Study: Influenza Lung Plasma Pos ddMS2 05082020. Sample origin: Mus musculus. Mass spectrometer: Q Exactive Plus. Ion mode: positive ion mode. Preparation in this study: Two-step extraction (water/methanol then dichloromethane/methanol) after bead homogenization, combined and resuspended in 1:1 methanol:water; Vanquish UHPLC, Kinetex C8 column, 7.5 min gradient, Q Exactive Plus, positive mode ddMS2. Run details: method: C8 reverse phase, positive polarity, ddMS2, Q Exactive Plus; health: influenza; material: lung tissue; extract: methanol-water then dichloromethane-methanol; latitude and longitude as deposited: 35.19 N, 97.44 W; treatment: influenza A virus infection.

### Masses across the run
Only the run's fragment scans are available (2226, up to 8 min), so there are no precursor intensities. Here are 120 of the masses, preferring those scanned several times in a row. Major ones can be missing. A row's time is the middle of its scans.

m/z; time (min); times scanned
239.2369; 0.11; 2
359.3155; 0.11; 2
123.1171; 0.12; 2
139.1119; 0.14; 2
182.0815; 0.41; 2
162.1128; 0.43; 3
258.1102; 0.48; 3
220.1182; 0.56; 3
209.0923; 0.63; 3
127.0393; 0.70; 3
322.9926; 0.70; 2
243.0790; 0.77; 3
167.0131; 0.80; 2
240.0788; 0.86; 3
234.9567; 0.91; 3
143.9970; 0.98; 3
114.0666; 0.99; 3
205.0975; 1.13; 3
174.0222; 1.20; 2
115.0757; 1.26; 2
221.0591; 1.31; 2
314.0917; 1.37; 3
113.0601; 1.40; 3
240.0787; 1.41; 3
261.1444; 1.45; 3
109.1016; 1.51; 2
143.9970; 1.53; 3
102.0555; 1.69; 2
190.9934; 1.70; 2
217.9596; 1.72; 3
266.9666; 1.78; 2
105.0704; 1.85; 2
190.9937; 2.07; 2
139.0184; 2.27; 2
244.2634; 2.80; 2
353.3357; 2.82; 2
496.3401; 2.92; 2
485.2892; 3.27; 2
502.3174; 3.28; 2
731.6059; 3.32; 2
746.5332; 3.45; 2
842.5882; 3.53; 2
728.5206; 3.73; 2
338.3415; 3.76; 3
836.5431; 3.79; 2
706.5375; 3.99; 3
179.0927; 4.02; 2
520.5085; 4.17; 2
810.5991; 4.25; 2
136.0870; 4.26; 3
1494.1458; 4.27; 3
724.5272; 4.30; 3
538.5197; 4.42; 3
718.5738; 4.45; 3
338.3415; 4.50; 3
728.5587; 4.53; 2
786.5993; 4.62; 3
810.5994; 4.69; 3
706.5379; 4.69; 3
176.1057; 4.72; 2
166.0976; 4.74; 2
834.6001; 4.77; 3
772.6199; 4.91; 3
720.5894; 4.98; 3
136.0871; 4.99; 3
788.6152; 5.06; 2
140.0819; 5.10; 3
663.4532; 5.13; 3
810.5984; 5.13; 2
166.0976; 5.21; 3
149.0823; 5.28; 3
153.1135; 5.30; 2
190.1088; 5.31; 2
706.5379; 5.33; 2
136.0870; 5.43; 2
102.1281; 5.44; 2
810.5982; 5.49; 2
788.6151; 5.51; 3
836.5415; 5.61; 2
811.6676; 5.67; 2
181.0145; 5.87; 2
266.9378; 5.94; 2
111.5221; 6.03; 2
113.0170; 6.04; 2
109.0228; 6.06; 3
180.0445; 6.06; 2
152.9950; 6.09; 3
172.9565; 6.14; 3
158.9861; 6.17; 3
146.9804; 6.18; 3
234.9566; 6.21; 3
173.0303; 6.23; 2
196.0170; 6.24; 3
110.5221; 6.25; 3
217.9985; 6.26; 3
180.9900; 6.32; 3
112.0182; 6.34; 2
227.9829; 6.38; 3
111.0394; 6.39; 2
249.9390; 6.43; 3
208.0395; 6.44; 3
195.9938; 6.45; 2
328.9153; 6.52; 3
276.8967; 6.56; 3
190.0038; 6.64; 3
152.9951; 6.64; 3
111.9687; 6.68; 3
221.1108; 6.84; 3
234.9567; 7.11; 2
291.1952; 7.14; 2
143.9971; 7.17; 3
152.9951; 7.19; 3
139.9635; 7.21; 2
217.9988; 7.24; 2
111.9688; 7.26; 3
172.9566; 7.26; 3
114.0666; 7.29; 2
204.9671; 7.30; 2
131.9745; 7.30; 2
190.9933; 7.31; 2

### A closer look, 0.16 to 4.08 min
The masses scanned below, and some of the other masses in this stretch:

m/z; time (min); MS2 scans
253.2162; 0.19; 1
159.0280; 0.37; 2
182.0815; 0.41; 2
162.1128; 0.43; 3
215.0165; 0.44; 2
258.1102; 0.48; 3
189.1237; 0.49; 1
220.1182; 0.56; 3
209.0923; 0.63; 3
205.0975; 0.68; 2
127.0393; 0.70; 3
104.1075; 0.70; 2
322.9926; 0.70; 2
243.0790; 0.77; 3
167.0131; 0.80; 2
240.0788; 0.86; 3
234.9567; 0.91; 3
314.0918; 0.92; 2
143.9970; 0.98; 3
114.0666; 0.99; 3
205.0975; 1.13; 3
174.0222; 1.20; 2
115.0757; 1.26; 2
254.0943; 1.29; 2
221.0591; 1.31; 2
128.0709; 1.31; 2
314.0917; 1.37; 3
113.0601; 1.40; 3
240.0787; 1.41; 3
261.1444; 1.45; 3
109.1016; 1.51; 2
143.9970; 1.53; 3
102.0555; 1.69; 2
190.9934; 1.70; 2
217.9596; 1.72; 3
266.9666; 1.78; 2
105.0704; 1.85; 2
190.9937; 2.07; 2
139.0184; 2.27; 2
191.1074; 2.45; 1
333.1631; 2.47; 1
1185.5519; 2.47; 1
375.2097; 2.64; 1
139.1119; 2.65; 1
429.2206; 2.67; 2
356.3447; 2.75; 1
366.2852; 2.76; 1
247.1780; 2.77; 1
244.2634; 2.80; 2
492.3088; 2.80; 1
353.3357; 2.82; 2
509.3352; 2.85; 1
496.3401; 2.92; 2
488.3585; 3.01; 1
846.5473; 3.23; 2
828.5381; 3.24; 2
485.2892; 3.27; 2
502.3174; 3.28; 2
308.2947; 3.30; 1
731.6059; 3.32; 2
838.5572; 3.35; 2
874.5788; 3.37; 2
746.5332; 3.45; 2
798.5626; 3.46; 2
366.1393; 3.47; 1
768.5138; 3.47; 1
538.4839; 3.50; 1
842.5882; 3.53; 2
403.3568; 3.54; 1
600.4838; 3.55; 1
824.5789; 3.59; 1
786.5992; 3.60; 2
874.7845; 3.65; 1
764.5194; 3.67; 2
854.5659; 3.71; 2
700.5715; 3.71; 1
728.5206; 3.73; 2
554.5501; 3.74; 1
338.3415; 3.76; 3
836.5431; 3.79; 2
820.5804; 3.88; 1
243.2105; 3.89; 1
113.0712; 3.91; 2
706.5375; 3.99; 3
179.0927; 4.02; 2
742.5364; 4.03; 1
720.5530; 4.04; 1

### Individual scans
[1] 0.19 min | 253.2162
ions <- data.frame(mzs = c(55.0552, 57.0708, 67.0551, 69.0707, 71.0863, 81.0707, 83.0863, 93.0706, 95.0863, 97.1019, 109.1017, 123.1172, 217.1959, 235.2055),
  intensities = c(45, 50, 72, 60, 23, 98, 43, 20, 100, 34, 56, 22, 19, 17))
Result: Composition C16H29O2+; not identified further. Confidence 1.00. Class: Fatty Acyls.
Peak assignments:
m/z 55.0552 C4H7+ (loss of C12H22O2)
m/z 57.0708 C4H9+ (loss of C12H20O2)
m/z 67.0551 C5H7+ (loss of C11H22O2)
m/z 69.0707 C5H9+ (loss of C11H20O2)
m/z 71.0863 C5H11+ (loss of C11H18O2)
m/z 81.0707 C6H9+ (loss of C10H20O2)
m/z 83.0863 C6H11+ (loss of C10H18O2)
m/z 93.0706 C7H9+ (loss of C9H20O2)
m/z 95.0863 C7H11+ (loss of C9H18O2)
m/z 97.1019 C7H13+ (loss of C9H16O2)
m/z 109.1017 C8H13+ (loss of C8H16O2)
m/z 123.1172 C9H15+ (loss of C7H14O2)
m/z 217.1959 C16H25+ (loss of 2 H2O)

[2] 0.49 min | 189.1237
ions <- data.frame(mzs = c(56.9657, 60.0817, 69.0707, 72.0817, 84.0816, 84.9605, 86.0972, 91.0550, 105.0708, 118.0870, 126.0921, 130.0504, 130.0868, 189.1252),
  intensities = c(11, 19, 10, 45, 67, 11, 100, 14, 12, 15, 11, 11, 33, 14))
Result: Likely formula C8H16N2O3 ([M+H]+, ion C8H17N2O3+). Confidence 0.82.
Peak assignments:
m/z 60.0817 C3H10N+ (loss of C5H7NO3)
m/z 69.0707 C5H9+ (loss of C3H8N2O3)
m/z 72.0817 C4H10N+ (loss of C4H7NO3)
m/z 84.0816 C5H10N+ (loss of C3H7NO3)
m/z 86.0972 C5H12N+ (loss of C3H5NO3)
m/z 91.0550 C7H7+
m/z 118.0870 C5H12NO2+ (loss of C3H5NO)
m/z 126.0921 C7H12NO+ (loss of CH5NO2)
m/z 130.0504 C5H8NO3+ (loss of C3H9N)
m/z 130.0868 C6H12NO2+ (loss of C2H5NO)
m/z 189.1252 C8H17N2O3+ (precursor)

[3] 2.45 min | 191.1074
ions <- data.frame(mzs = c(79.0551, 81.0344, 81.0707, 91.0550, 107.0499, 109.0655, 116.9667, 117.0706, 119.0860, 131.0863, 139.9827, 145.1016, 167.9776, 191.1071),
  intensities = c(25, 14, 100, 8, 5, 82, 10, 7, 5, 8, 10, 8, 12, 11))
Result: Composition C12H15O2+; not identified further. Confidence 0.92.
Structure candidates for C12H14O2 [M+H]+, most likely first:
0.19 Ligustilide, CCCC=C1OC(=O)C2=C1CCC=C2
0.81 other
Peak assignments:
m/z 79.0551 C6H7+ (loss of C6H8O2)
m/z 81.0344 C5H5O+ (loss of C7H10O)
m/z 81.0707 C6H9+ (loss of C6H6O2)
m/z 91.0550 C7H7+ (loss of C5H8O2)
m/z 107.0499 C7H7O+ (loss of C5H8O)
m/z 109.0655 C7H9O+ (loss of C5H6O)
m/z 117.0706 C9H9+ (loss of C3H6O2)
m/z 119.0860 C9H11+ (loss of C3H4O2)
m/z 131.0863 C10H11+ (loss of C2H4O2)
m/z 145.1016 C11H13+ (loss of CH2O2)
m/z 191.1071 C12H15O2+ (precursor)

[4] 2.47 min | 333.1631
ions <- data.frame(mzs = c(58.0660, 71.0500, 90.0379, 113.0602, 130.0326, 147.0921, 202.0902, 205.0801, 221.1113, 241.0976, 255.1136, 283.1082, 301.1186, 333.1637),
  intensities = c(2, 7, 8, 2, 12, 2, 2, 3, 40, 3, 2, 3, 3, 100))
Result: C18H25N2O2S+ fits the precursor's mass; [M+H]+ of C18H24N2O2S. Structure not assigned.
Peak assignments:
m/z 71.0500 C4H7O+
m/z 90.0379 C3H8NS+
m/z 113.0602 C6H9O2+
m/z 130.0326 C5H8NOS+
m/z 147.0921 C9H11N2+ (loss of C9H14O2S)
m/z 202.0902 C9H16NO2S+ (loss of C9H9N)
m/z 205.0801 C11H13N2S+ (loss of C7H12O2)
m/z 221.1113 C12H17N2S+ (loss of C6H8O2)
m/z 255.1136 C15H15N2O2+
m/z 333.1637 C18H25N2O2S+ (precursor)

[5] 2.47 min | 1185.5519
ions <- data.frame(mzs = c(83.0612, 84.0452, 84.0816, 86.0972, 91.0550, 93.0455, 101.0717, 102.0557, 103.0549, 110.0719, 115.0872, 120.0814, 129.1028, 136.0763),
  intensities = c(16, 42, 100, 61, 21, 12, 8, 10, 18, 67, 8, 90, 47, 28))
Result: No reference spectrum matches. No formula scored well. By mass alone: 136.0763 C8H10NO+, 129.1028 C6H13N2O+, 120.0814 C8H10N+, 115.0872 C5H11N2O+, 110.0719 C5H8N3+, 103.0549 C8H7+, 102.0557 C4H8NO2+, 101.0717 C4H9N2O+, 93.0455 C5H5N2+, 91.0550 C7H7+, 86.0972 C5H12N+, 84.0816 C5H10N+, 84.0452 C4H6NO+, 83.0612 C4H7N2+. Possible markers: 136.0763 (tyrosine immonium), 120.0814 (phenylalanine immonium), 110.0719 (histidine immonium).

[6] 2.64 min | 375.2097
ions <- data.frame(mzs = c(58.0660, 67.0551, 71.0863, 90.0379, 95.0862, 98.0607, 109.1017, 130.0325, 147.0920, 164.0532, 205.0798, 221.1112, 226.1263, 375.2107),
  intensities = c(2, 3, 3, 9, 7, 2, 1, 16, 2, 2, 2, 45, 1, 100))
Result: Formula C21H30N2O2S ([M+H]+), rings plus double bonds: 8. No structure assigned.
Peak assignments:
m/z 58.0660 C3H8N+
m/z 67.0551 C5H7+
m/z 71.0863 C5H11+
m/z 90.0379 C3H8NS+
m/z 95.0862 C7H11+
m/z 130.0325 C5H8NOS+
m/z 147.0920 C9H11N2+
m/z 164.0532 C9H10NS+
m/z 205.0798 C11H13N2S+ (loss of C10H18O2)
m/z 221.1112 C12H17N2S+ (loss of C9H14O2)
m/z 375.2107 C21H31N2O2S+ (precursor)

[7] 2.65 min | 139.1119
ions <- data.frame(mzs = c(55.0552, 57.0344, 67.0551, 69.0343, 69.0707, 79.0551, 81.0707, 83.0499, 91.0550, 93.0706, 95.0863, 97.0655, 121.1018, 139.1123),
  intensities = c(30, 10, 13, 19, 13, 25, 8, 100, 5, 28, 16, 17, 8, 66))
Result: Level 3: related to the [M+H]+ ion of Perillaldehyde, C=C(C)C1CC=C(C=O)CC1, with -C (-12.0000 Da). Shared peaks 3, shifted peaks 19. So [M+H]+ of C9H14O. The link is tentative.
Peak assignments:
m/z 55.0552 C4H7+ (loss of C5H8O)
m/z 57.0344 C3H5O+ (loss of C6H10)
m/z 67.0551 C5H7+ (loss of C4H8O)
m/z 69.0343 C4H5O+ (loss of C5H10)
m/z 69.0707 C5H9+ (loss of C4H6O)
m/z 79.0551 C6H7+ (loss of C3H8O)
m/z 81.0707 C6H9+ (loss of C3H6O)
m/z 83.0499 C5H7O+ (loss of C4H8)
m/z 91.0550 C7H7+
m/z 93.0706 C7H9+ (loss of C2H6O)
m/z 95.0863 C7H11+ (loss of C2H4O)
m/z 97.0655 C6H9O+ (loss of C3H6)
m/z 121.1018 C9H13+ (loss of H2O)
m/z 139.1123 C9H15O+ (precursor)

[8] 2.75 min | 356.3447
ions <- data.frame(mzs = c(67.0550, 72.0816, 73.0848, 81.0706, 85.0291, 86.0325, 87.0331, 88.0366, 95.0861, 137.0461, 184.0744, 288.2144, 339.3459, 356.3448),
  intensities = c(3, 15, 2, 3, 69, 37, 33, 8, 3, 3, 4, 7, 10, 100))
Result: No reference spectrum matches. No formula scored well. By mass alone: 85.0291 C4H5O2+, 72.0816 C4H10N+.

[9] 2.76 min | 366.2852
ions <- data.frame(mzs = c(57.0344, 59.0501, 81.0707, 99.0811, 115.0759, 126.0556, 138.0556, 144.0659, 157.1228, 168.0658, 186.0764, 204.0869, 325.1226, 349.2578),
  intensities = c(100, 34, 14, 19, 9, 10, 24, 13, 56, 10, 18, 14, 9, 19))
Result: Composition C18H40NO6+; not identified further. Confidence 0.97.
Peak assignments:
m/z 57.0344 C3H5O+
m/z 59.0501 C3H7O+
m/z 81.0707 C6H9+
m/z 99.0811 C6H11O+
m/z 115.0759 C6H11O2+
m/z 157.1228 C9H17O2+

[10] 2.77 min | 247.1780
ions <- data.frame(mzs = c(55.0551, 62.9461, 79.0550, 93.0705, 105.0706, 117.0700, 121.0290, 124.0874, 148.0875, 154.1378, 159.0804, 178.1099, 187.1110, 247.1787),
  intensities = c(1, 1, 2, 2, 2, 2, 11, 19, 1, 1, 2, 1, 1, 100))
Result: Best structure, with high confidence: Dicyclohexylurea, O=C(NC1CCCCC1)NC1CCCCC1 (C13H24N2O, [M+Na]+). Confidence 0.93. Class: Organic carbonic acids and derivatives. Another ion of the same compound would help confirm this.
Peak assignments:
m/z 55.0551 C4H7+ (loss of C9H17N2NaO)
m/z 79.0550 C6H7+ (loss of C7H17N2NaO)
m/z 93.0705 C7H9+ (loss of C6H15N2NaO)
m/z 105.0706 C8H9+
m/z 117.0700 C9H9+
m/z 187.1110 C11H16NaO+ (loss of C2H8N2)
m/z 247.1787 C13H24N2NaO+ (precursor)

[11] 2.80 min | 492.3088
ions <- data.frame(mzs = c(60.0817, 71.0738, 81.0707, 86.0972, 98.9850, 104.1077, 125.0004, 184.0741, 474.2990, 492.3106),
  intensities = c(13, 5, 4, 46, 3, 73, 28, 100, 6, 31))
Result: Fragments are those of a lysophosphatidylcholine. Mass fits LPC 16:2, C24H46NO7P, as [M+H]+. The chain is known only by its carbons and double bonds.
Peak assignments:
m/z 60.0817 C3H10N+
m/z 86.0972 C5H12N+
m/z 104.1077 C5H14NO+
m/z 125.0004 C2H6O4P+
m/z 184.0741 C5H15NO4P+
m/z 474.2990 C24H45NO6P+ (loss of H2O)
m/z 492.3106 C24H47NO7P+ (precursor)

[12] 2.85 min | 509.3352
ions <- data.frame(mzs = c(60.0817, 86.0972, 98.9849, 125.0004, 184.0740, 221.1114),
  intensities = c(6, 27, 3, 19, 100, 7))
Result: Appears at about the same time as scan 11, and the two masses fit one molecule, C24H46NO7P, as [M+H]+ there and [M+NH4]+ here. That would make the ion C24H50N2O7P+.
Structure candidates for C24H49N2O7P [M+H]+, most likely first:
0.14 CCCCCCCCCCCCCCCC(=O)NC(COP(=O)([O-])OCC[N+](C)(C)C)C(=O)O
0.86 other
Peak assignments:
m/z 60.0817 C3H10N+
m/z 86.0972 C5H12N+
m/z 125.0004 C2H6O4P+
m/z 184.0740 C5H15NO4P+

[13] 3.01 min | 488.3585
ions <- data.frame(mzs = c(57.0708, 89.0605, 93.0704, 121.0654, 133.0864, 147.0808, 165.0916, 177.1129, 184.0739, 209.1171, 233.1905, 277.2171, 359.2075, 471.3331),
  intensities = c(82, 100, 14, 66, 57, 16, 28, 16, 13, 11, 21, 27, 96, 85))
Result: Composition C26H50NO7+; not identified further. Confidence 1.00. Class: Benzene and substituted derivatives.
Peak assignments:
m/z 57.0708 C4H9+
m/z 93.0704 C7H9+
m/z 121.0654 C8H9O+
m/z 147.0808 C10H11O+
m/z 165.0916 C10H13O2+
m/z 233.1905 C16H25O+
m/z 359.2075 C18H31O7+ (loss of C8H19N)
m/z 471.3331 C26H47O7+ (loss of NH3)

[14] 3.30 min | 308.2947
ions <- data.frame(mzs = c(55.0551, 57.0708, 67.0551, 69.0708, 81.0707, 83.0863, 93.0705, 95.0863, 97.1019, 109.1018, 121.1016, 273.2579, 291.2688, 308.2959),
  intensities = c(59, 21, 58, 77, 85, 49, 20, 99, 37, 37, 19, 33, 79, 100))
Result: Composition C20H38NO+; not identified further. Confidence 1.00.
Peak assignments:
m/z 55.0551 C4H7+
m/z 57.0708 C4H9+
m/z 67.0551 C5H7+
m/z 69.0708 C5H9+
m/z 81.0707 C6H9+
m/z 83.0863 C6H11+
m/z 93.0705 C7H9+
m/z 95.0863 C7H11+
m/z 97.1019 C7H13+
m/z 109.1018 C8H13+ (loss of C12H25NO)
m/z 121.1016 C9H13+ (loss of C11H25NO)
m/z 308.2959 C20H38NO+ (precursor)

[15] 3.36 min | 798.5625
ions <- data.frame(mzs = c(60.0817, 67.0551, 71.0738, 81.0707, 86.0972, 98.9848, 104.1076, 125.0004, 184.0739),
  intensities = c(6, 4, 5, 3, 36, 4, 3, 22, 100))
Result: Composition C42H82NNaO9P+; not identified further. Confidence 0.93. Class: Glycerophospholipids. Another ion of the same compound would help confirm this.
Peak assignments:
m/z 60.0817 C3H10N+
m/z 86.0972 C5H12N+

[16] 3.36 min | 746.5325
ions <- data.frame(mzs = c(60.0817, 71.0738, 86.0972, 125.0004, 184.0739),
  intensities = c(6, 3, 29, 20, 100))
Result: [M+H]+ of PC 32:2;O, C40H76NO9P. Confidence 0.97.
Peak assignments:
m/z 60.0817 C3H10N+
m/z 86.0972 C5H12N+
m/z 125.0004 C2H6O4P+
m/z 184.0739 C5H15NO4P+

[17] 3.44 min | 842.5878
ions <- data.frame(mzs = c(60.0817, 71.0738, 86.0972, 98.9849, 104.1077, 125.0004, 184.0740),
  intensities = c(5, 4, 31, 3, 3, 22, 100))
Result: A weak lead: PC 38:4;O2, C46H84NO10P, [M+H]+. Confidence 0.69.
Peak assignments:
m/z 60.0817 C3H10N+
m/z 86.0972 C5H12N+
m/z 125.0004 C2H6O4P+
m/z 184.0740 C5H15NO4P+

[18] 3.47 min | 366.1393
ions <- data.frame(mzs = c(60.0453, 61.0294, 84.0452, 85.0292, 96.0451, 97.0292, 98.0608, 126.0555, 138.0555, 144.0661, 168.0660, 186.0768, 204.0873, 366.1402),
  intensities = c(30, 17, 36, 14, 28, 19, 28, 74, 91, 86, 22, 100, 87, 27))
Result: Composition C14H24NO10+; not identified further. Confidence 1.00. Class: Organooxygen compounds.
Peak assignments:
m/z 60.0453 C2H6NO+
m/z 61.0294 C2H5O2+
m/z 84.0452 C4H6NO+
m/z 85.0292 C4H5O2+
m/z 96.0451 C5H6NO+
m/z 97.0292 C5H5O2+
m/z 98.0608 C5H8NO+
m/z 126.0555 C6H8NO2+
m/z 138.0555 C7H8NO2+
m/z 144.0661 C6H10NO3+
m/z 168.0660 C8H10NO3+ (loss of C6H14O7)
m/z 186.0768 C8H12NO4+ (loss of C6H12O6)
m/z 204.0873 C8H14NO5+ (loss of C6H10O5)
m/z 366.1402 C14H24NO10+ (precursor)

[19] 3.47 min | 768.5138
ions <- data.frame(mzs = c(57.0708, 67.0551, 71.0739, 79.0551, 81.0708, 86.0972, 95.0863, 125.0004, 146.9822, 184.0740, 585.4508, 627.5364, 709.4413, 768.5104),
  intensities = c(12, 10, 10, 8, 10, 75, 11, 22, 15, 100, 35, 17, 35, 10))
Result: Appears at about the same time as scan 16, and the two masses fit one molecule, C40H76NO9P, as [M+H]+ there and [M+Na]+ here. That would make the ion C40H76NNaO9P+.
Peak assignments:
m/z 57.0708 C4H9+
m/z 67.0551 C5H7+
m/z 79.0551 C6H7+
m/z 81.0708 C6H9+
m/z 86.0972 C5H12N+
m/z 95.0863 C7H11+
m/z 146.9822 C2H5NaO4P+
m/z 627.5364 C39H72NaO4+ (loss of CH4NO5P)

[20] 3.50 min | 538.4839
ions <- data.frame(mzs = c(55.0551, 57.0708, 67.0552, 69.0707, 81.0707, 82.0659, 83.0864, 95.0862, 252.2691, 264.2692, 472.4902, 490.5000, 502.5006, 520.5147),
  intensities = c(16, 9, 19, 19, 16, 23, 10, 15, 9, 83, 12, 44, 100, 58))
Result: Composition C33H64NO4+; not identified further. A better scan would help confirm this.

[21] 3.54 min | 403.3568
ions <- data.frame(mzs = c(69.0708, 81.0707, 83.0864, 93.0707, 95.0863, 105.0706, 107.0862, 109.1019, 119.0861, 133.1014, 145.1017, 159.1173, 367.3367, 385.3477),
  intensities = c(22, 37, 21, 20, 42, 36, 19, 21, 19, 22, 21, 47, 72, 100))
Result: Likely formula C27H46O2 ([M+H]+, ion C27H47O2+). Confidence 0.82. Class: Steroids and steroid derivatives.
Structure candidates for C27H46O2 [M+H]+, most likely first:
0.24 CC(C)CCCC(C)C1CCC2C3CC4OC45CC(O)CCC5(C)C3CCC12C
0.12 4beta-hydroxy-cholesterol (LMST01010014), CC(C)CCCC(C)C1CCC2C3CC=C4C(O)C(O)CCC4(C)C3CCC12C
0.07 5Alpha-Cholestan-3Beta-Ol-6-One, CC(C)CCCC(C)C1CCC2C3CC(=O)C4CC(O)CCC4(C)C3CCC12C
0.05 CC(C)CCCC(C)C1CC(O)C2C3=C(CCC12C)C1(C)CCC(O)CC1CC3
0.03 CC(C)CCCC(C)C1CCC2C3CC(=O)C4CCC(O)CC4(C)C3CCC12C
0.49 other
Peak assignments:
m/z 69.0708 C5H9+
m/z 81.0707 C6H9+
m/z 83.0864 C6H11+
m/z 93.0707 C7H9+
m/z 95.0863 C7H11+
m/z 105.0706 C8H9+
m/z 107.0862 C8H11+
m/z 109.1019 C8H13+
m/z 119.0861 C9H11+
m/z 133.1014 C10H13+
m/z 145.1017 C11H13+
m/z 159.1173 C12H15+
m/z 367.3367 C27H43+ (loss of 2 H2O)
m/z 385.3477 C27H45O+ (loss of H2O)

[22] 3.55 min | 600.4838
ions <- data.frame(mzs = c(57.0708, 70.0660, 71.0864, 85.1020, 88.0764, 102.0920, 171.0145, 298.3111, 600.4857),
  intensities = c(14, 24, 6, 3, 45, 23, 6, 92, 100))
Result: Precursor ion composition C34H66NO7+; no structure assigned.
Peak assignments:
m/z 57.0708 C4H9+
m/z 70.0660 C4H8N+
m/z 71.0864 C5H11+
m/z 88.0764 C4H10NO+
m/z 102.0920 C5H12NO+
m/z 298.3111 C19H40NO+
m/z 600.4857 C34H66NO7+ (precursor)

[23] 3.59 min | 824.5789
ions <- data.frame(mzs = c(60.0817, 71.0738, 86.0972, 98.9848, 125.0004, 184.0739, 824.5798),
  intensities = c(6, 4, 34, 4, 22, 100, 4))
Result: Elutes with scan 17, and the two masses fit one molecule, C46H84NO10P, as [M+H]+ there and [M+H-H2O]+ here. Going by this scan only: Composition C44H84NNaO9P+; not identified further. Confidence 0.91. Class: Glycerophospholipids. Another ion of the same compound would help confirm this.
Peak assignments:
m/z 60.0817 C3H10N+
m/z 86.0972 C5H12N+
m/z 824.5798 C44H84NNaO9P+ (precursor)

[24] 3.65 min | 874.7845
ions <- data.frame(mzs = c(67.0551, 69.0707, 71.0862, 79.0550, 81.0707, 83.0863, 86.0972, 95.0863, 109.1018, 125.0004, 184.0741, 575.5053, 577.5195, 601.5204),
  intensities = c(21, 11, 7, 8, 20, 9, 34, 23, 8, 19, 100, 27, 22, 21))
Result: Level 4: C55H104NO6+.
Peak assignments:
m/z 67.0551 C5H7+
m/z 69.0707 C5H9+
m/z 71.0862 C5H11+
m/z 79.0550 C6H7+
m/z 81.0707 C6H9+
m/z 83.0863 C6H11+
m/z 86.0972 C5H12N+
m/z 95.0863 C7H11+
m/z 109.1018 C8H13+
m/z 575.5053 C37H67O4+
m/z 601.5204 C39H69O4+

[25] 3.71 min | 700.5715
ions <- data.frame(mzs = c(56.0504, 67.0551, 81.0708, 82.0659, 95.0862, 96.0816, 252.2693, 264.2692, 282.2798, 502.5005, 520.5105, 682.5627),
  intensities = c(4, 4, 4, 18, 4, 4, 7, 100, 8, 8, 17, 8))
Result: The fragments point to hexosylceramide: HexCer 18:1;O2/16:0, C40H77NO8, [M+H]+. Double-bond positions are not determined.
Peak assignments:
m/z 82.0659 C5H8N+
m/z 252.2693 C17H34N+
m/z 264.2692 C18H34N+
m/z 282.2798 C18H36NO+
m/z 502.5005 C34H64NO+ (loss of C6H14O7)
m/z 520.5105 C34H66NO2+ (loss of C6H12O6)

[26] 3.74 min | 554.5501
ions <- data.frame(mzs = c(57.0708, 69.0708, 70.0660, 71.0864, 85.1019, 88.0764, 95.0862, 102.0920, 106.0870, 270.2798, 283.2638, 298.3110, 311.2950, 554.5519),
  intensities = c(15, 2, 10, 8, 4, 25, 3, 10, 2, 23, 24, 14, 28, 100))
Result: Composition C35H72NO3+; not identified further. Confidence 0.99.
Peak assignments:
m/z 57.0708 C4H9+
m/z 69.0708 C5H9+
m/z 71.0864 C5H11+
m/z 85.1019 C6H13+
m/z 95.0862 C7H11+
m/z 270.2798 C17H36NO+
m/z 283.2638 C18H35O2+
m/z 298.3110 C19H40NO+
m/z 554.5519 C35H72NO3+ (precursor)

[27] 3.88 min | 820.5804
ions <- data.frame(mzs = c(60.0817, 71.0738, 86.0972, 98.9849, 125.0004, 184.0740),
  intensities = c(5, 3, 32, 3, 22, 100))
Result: Likely formula C47H82NO8P ([M+H]+, ion C47H83NO8P+). Confidence 0.98. Class: Glycerophospholipids.
Peak assignments:
m/z 60.0817 C3H10N+
m/z 86.0972 C5H12N+
m/z 125.0004 C2H6O4P+
m/z 184.0740 C5H15NO4P+

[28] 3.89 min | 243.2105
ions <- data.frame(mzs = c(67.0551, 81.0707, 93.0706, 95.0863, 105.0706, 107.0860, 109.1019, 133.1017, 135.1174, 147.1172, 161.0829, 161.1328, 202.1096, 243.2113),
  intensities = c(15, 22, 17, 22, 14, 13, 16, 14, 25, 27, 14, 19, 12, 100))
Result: Composition C18H27+; not identified further. Confidence 1.00.
Peak assignments:
m/z 67.0551 C5H7+ (loss of C13H20)
m/z 81.0707 C6H9+ (loss of C12H18)
m/z 93.0706 C7H9+ (loss of C11H18)
m/z 95.0863 C7H11+ (loss of C11H16)
m/z 105.0706 C8H9+ (loss of C10H18)
m/z 107.0860 C8H11+ (loss of C10H16)
m/z 109.1019 C8H13+ (loss of C10H14)
m/z 133.1017 C10H13+ (loss of C8H14)
m/z 135.1174 C10H15+ (loss of C8H12)
m/z 147.1172 C11H15+ (loss of C7H12)
m/z 161.1328 C12H17+ (loss of C6H10)
m/z 243.2113 C18H27+ (precursor)

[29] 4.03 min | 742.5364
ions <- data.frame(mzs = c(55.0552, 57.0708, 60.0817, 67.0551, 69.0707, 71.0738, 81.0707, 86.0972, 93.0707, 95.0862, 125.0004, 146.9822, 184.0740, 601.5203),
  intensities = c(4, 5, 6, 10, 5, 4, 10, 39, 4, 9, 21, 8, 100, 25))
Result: Composition C39H78NNaO8P+; not identified further. Confidence 0.98. Class: Glycerophospholipids. Another ion of the same compound would help confirm this.
Peak assignments:
m/z 57.0708 C4H9+
m/z 60.0817 C3H10N+
m/z 67.0551 C5H7+
m/z 69.0707 C5H9+
m/z 81.0707 C6H9+
m/z 86.0972 C5H12N+
m/z 95.0862 C7H11+
m/z 146.9822 C2H5NaO4P+
m/z 601.5203 C37H70NaO4+ (loss of C2H8NO4P)

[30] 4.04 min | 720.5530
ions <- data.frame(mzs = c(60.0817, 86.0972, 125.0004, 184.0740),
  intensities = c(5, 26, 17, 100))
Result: Level 3: PC 31:0 | C39H78NO8P | [M+H]+. Only the total of carbons and double bonds is known.
Peak assignments:
m/z 60.0817 C3H10N+
m/z 86.0972 C5H12N+
m/z 125.0004 C2H6O4P+
m/z 184.0740 C5H15NO4P+

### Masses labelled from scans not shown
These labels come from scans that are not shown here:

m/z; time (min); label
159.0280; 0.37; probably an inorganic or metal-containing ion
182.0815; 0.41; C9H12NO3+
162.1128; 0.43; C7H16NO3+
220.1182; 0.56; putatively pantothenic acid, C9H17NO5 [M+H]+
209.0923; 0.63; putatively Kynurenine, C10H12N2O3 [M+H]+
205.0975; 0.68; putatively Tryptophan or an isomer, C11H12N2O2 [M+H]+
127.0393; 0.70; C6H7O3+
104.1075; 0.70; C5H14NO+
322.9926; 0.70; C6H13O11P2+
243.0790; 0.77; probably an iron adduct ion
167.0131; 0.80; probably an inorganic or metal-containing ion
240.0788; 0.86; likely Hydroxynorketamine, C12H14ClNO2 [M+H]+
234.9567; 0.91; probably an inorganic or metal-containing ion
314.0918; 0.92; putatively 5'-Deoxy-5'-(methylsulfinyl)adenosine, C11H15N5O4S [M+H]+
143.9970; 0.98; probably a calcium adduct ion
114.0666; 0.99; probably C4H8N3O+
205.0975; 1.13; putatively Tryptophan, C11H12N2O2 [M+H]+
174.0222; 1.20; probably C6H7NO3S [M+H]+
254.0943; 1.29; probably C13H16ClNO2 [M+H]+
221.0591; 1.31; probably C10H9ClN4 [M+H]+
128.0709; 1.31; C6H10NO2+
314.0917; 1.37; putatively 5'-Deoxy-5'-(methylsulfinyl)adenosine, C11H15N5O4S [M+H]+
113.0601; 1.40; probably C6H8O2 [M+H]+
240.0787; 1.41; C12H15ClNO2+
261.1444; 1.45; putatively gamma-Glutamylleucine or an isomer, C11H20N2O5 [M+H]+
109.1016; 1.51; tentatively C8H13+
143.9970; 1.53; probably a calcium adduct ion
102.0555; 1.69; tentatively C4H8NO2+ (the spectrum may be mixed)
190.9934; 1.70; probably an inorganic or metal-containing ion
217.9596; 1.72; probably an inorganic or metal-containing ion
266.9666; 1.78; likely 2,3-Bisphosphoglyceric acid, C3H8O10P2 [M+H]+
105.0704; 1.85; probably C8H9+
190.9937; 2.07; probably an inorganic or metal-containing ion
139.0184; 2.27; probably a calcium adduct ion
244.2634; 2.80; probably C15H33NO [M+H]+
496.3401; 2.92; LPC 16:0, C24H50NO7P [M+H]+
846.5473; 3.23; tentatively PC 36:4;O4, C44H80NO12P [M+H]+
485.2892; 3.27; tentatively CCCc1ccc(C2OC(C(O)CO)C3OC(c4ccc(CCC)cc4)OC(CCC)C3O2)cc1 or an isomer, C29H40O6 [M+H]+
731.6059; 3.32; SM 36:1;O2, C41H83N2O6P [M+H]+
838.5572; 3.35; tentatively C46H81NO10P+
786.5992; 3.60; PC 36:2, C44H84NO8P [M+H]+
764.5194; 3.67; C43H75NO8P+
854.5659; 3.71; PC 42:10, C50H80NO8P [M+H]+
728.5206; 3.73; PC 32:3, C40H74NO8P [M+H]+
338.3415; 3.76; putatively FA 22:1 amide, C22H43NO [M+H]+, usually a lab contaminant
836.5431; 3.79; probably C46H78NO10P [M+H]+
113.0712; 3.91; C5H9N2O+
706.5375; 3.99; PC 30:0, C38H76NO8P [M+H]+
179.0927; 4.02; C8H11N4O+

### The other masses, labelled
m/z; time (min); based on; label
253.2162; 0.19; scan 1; C16H29O2+
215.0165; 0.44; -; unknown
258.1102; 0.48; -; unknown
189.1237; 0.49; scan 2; probably C8H16N2O3 [M+H]+
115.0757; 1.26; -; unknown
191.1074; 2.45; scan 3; C12H15O2+
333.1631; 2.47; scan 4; probably C18H24N2O2S [M+H]+
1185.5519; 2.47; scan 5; unknown
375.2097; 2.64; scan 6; probably C21H30N2O2S [M+H]+
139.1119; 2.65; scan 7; probably C9H14O [M+H]+
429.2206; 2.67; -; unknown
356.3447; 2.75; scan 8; unknown
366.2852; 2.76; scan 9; C18H40NO6+
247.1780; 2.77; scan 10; likely Dicyclohexylurea, C13H24N2O [M+Na]+, usually a lab contaminant
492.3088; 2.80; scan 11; LPC 16:2, C24H46NO7P [M+H]+
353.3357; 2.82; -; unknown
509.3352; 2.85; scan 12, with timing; probably [M+NH4]+ of the molecule that gives 492.3088 (LPC 16:2)
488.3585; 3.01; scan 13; C26H50NO7+, in a PEG-type series, so probably a contaminant
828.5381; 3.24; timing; probably [M+H-H2O]+ of the molecule that gives 846.5473 (tentatively PC 36:4;O4)
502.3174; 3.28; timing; probably [M+NH4]+ of the molecule that gives 485.2892 (C29H40O6)
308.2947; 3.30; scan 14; C20H38NO+
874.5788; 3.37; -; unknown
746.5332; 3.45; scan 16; PC 32:2;O, C40H76NO9P [M+H]+
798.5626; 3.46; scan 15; probably C42H82NNaO9P+
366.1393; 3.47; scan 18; C14H24NO10+
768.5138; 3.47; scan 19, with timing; probably [M+Na]+ of the molecule that gives 746.5332 (PC 32:2;O)
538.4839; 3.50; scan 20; probably C33H64NO4+
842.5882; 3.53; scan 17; tentatively PC 38:4;O2, C46H84NO10P [M+H]+
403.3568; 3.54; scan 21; probably C27H46O2 [M+H]+
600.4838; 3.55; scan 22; C34H66NO7+
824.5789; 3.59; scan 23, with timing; probably C44H84NNaO9P+, though it may just be [M+H-H2O]+ of the molecule that gives 842.5882 (tentatively PC 38:4;O2)
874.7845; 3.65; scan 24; C55H104NO6+
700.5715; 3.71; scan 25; HexCer 18:1;O2/16:0, C40H77NO8 [M+H]+
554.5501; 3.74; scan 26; C35H72NO3+
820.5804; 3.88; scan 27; probably C47H82NO8P [M+H]+
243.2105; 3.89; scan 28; C18H27+
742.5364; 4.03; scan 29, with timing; probably [M+Na]+ of the molecule that gives 720.5530 (PC 31:0)
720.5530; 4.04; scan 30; PC 31:0, C39H78NO8P [M+H]+

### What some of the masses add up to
- At 2.80 min, 2 masses probably come from one molecule, LPC 16:2 (C24H46NO7P): 492.3088 [M+H]+ and 509.3352 [M+NH4]+.
- At 3.23 min, 2 masses probably come from one molecule, tentatively PC 36:4;O4 (C44H80NO12P): 846.5473 [M+H]+ and 828.5381 [M+H-H2O]+.
- At 3.27 min, 2 masses probably come from one molecule, tentatively CCCc1ccc(C2OC(C(O)CO)C3OC(c4ccc(CCC)cc4)OC(CCC)C3O2)cc1 or an isomer (C29H40O6): 485.2892 [M+H]+ and 502.3174 [M+NH4]+.
- At 3.45 min, 2 masses probably come from one molecule, PC 32:2;O (C40H76NO9P): 746.5332 [M+H]+ and 768.5138 [M+Na]+.
- At 4.04 min, 2 masses probably come from one molecule, PC 31:0 (C39H78NO8P): 720.5530 [M+H]+ and 742.5364 [M+Na]+.